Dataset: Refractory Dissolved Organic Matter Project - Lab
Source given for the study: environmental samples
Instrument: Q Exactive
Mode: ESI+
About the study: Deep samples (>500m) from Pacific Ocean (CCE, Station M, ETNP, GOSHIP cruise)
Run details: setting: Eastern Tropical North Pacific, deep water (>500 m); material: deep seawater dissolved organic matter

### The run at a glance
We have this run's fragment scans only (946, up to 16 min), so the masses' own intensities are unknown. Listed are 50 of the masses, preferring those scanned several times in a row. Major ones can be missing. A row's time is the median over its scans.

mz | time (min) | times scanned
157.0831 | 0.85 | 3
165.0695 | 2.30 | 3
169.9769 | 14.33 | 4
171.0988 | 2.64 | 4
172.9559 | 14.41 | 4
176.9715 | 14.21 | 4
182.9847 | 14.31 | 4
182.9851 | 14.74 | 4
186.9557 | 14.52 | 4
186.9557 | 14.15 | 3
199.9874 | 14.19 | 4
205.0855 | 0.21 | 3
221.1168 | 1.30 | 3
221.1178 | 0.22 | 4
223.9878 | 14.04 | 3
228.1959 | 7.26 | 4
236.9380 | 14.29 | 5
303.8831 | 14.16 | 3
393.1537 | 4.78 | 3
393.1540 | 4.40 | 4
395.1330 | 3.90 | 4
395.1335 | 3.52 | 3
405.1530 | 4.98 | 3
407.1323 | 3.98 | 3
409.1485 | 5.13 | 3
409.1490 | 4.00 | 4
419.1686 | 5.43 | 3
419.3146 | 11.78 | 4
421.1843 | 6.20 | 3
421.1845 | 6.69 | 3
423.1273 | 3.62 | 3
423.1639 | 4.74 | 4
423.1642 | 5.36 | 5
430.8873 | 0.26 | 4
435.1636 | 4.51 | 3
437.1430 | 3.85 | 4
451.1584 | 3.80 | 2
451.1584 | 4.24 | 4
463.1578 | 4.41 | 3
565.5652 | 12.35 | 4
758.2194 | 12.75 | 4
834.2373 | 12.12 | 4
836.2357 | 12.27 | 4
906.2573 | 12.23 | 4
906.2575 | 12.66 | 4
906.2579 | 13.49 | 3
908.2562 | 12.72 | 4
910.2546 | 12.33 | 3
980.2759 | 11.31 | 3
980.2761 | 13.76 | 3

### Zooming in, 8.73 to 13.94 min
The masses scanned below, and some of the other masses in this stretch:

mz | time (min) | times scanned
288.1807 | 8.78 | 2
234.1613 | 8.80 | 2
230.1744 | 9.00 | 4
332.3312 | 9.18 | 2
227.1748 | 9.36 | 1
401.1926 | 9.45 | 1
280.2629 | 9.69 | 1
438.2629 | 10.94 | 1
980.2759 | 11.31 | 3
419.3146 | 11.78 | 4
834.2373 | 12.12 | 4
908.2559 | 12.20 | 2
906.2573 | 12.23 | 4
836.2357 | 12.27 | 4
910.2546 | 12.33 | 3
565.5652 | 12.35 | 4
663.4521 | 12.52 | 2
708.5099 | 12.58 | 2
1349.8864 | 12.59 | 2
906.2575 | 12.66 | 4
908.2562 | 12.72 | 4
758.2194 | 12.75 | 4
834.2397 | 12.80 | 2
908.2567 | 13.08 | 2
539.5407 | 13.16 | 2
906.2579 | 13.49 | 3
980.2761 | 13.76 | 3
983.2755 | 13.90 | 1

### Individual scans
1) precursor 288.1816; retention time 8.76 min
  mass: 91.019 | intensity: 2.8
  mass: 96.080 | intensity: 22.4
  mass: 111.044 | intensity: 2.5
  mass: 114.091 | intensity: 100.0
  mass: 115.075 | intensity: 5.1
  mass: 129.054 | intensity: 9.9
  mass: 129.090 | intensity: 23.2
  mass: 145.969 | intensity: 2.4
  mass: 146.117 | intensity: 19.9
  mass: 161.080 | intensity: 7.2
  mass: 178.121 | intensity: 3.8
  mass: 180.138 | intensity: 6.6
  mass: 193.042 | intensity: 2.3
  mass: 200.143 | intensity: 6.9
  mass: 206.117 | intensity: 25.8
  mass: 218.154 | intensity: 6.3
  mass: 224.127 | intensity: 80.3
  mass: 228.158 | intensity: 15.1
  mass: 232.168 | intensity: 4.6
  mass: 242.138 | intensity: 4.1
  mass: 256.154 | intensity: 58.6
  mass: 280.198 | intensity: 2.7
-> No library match. No formula scored well. By mass alone: 146.117 C7H16NO2+, 129.090 C7H13O2+, 129.054 C6H9O3+, 115.075 C6H11O2+, 114.091 C6H12NO+, 96.080 C6H10N+.

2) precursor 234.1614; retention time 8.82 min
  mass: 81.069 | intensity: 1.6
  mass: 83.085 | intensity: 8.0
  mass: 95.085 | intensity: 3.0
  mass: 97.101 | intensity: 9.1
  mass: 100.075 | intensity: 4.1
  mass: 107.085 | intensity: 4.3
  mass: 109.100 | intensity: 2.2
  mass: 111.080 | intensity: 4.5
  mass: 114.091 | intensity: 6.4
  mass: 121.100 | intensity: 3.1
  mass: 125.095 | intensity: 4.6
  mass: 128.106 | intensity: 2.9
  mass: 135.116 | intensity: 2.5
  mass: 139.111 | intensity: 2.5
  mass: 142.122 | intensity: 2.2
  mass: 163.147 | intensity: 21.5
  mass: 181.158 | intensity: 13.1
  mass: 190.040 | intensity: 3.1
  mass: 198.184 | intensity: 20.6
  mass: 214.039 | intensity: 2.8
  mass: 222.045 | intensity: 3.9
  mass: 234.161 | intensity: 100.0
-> Ion formula probably C12H25ClNO+. Confidence 0.79.
Peak assignments:
  81.069 C6H9+
  83.085 C6H11+
  95.085 C7H11+
  97.101 C7H13+
  100.075 C5H10NO+
  107.085 C8H11+
  109.100 C8H13+
  111.080 C7H11O+
  114.091 C6H12NO+
  121.100 C9H13+
  125.095 C8H13O+
  128.106 C7H14NO+
  142.122 C8H16NO+ (C4H9Cl lost)
  198.184 C12H24NO+ (HCl lost)
  234.161 C12H25ClNO+ precursor

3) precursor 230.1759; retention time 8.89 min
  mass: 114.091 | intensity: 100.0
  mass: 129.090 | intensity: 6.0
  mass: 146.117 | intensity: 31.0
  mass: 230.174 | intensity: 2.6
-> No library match. No formula scored well. By mass alone: 146.117 C7H16NO2+, 129.090 C7H13O2+, 114.091 C6H12NO+.

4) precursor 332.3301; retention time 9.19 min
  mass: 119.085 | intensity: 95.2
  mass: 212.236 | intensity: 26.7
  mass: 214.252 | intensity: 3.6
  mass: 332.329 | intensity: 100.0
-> [M]+ of C23H42N; probably dodecyl-[(4-ethylphenyl)methyl]-dimethylazanium, CCCCCCCCCCCC[N+](C)(C)Cc1ccc(CC)cc1 or a near isomer. Confidence 0.72. Likely class: Benzene and substituted derivatives.
Peak assignments:
  119.085 C9H11+
  212.236 C14H30N+
  332.329 C23H42N+ precursor

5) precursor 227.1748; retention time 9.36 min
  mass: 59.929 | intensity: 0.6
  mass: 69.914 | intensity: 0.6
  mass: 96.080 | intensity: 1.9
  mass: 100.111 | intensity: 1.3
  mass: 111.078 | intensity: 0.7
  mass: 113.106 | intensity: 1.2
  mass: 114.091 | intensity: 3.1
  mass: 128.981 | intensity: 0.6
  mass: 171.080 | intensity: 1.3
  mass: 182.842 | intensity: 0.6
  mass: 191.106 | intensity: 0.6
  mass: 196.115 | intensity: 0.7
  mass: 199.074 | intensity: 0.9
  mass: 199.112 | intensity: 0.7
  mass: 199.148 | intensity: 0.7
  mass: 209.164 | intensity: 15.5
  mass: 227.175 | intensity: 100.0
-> Likely formula C12H22N2O2 ([M+H]+, ion C12H23N2O2+). Confidence 0.75.
Possible structures for C12H22N2O2 [M+H]+ (probability):
  1,8-diazacyclotetradeca-7,14-diene-7,14-diol, OC1=NCCCCCC(O)=NCCCCC1: 11%
  1,8-diazacyclotetradecane-2,7-dione, O=C1CCCCC(=O)NCCCCCCN1: 5%
  something else: 84%
Peak assignments:
  96.080 C6H10N+
  100.111 C6H14N+
  113.106 C6H13N2+
  114.091 C6H12NO+
  209.164 C12H21N2O+ (H2O lost)
  227.175 C12H23N2O2+ precursor

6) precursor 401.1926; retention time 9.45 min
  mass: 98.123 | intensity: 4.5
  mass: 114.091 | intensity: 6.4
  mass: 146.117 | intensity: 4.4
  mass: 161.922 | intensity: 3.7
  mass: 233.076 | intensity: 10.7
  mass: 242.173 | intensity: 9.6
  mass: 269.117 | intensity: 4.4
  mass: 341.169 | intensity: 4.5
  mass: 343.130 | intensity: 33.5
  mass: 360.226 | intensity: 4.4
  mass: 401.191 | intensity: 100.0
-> Ion formula probably C21H30NaO6+.

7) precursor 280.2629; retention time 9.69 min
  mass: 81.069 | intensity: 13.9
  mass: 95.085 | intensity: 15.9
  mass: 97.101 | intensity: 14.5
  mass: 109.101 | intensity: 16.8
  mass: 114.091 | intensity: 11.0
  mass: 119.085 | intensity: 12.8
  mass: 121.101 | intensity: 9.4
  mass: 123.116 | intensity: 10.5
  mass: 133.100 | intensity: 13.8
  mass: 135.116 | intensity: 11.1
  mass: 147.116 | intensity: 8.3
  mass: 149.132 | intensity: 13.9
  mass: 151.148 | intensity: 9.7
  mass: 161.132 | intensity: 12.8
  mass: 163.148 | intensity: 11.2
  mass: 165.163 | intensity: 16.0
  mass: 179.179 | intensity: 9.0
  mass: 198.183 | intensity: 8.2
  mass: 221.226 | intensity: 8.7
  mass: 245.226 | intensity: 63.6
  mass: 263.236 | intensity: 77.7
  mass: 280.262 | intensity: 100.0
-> Probably FA 18:2 amide, C18H33NO, as [M+H]+. Confidence 0.79.
Peak assignments:
  81.069 C6H9+
  95.085 C7H11+
  97.101 C7H13+
  109.101 C8H13+
  114.091 C6H12NO+
  119.085 C9H11+
  121.101 C9H13+
  123.116 C9H15+
  133.100 C10H13+
  135.116 C10H15+
  147.116 C11H15+
  149.132 C11H17+
  151.148 C11H19+
  163.148 C12H19+
  165.163 C12H21+
  179.179 C13H23+
  198.183 C12H24NO+ (C6H10 lost)
  221.226 C16H29+ (C2H5NO lost)
  245.226 C18H29+ (H2O + NH3 lost)
  263.236 C18H31O+ (NH3 lost)
  280.262 C18H34NO+ precursor

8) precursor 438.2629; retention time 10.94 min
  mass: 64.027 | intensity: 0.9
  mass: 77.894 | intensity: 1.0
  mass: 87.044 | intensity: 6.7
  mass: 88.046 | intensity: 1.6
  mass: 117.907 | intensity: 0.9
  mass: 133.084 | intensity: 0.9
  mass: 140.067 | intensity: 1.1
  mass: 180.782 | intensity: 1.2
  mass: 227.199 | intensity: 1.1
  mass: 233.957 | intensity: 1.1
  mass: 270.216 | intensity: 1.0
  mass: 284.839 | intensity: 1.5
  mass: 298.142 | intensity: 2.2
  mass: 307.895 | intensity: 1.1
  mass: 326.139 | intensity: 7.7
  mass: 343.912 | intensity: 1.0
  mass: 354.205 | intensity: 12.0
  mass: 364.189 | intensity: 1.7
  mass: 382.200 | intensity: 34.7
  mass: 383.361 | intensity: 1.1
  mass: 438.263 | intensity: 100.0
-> Ion formula probably C27H36NO4+. Confidence 0.64.
Peak assignments:
  87.044 C4H7O2+
  298.142 C18H20NO3+
  354.205 C22H28NO3+ (C5H8O lost)
  364.189 C23H26NO3+ (C4H10O lost)
  382.200 C23H28NO4+ (C4H8 lost)
  438.263 C27H36NO4+ precursor

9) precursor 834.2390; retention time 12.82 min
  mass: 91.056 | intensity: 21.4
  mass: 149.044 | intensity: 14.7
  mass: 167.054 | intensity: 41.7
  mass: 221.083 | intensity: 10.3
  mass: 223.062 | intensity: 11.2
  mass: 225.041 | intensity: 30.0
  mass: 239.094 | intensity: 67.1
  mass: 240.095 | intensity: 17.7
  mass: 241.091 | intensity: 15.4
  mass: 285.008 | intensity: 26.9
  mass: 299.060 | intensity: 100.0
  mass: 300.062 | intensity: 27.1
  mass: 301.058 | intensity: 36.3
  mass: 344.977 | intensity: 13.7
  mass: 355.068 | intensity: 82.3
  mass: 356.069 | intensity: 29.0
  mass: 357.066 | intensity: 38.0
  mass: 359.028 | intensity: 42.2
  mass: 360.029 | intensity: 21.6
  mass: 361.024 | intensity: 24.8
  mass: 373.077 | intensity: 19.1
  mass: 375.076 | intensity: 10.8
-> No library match. No formula scored well. By mass alone: 149.044 C5H9O5+.

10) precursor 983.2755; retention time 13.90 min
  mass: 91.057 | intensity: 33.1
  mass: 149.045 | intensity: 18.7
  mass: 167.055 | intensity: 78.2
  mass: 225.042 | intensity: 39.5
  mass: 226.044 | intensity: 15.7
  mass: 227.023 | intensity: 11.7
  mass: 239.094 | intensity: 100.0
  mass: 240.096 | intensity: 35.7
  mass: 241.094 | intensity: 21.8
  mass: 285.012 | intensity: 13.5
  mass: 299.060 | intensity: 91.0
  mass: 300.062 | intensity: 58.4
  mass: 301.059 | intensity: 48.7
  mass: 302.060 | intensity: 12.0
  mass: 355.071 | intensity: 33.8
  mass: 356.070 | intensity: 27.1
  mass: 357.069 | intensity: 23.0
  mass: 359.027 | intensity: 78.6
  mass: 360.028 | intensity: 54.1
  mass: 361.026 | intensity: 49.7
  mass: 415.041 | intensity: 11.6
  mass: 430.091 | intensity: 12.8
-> Likely siloxane background ion. Confidence 0.95.

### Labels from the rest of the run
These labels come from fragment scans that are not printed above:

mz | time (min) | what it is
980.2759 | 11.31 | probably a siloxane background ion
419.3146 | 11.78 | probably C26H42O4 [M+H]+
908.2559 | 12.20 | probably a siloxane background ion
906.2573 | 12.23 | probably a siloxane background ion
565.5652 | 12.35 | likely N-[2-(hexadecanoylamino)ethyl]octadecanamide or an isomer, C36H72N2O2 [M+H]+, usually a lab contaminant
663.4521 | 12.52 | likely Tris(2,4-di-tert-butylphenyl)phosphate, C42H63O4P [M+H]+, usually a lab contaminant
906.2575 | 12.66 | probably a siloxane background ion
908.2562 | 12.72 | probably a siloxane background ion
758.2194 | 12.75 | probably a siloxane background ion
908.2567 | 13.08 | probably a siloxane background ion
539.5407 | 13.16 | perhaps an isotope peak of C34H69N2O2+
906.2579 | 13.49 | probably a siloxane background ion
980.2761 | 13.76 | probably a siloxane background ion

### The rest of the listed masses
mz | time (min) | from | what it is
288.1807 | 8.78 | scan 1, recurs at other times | unknown (perhaps background, or a peak's tail)
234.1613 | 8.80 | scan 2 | tentatively C12H25ClNO+
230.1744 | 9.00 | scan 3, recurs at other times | unknown (perhaps background, or a peak's tail)
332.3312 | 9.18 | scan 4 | likely dodecyl-[(4-ethylphenyl)methyl]-dimethylazanium or an isomer, C23H42N [M]+, usually a lab contaminant
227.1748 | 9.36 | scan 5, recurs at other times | probably C12H22N2O2 [M+H]+ (perhaps background, or a peak's tail)
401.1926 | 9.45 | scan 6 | tentatively C21H30NaO6+
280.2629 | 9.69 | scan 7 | likely FA 18:2 amide, C18H33NO [M+H]+
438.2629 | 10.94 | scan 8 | tentatively C27H36NO4+
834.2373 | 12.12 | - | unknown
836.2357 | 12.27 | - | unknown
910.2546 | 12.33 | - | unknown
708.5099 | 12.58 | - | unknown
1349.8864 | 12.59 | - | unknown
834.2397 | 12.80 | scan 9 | unknown
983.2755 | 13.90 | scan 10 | probably a siloxane background ion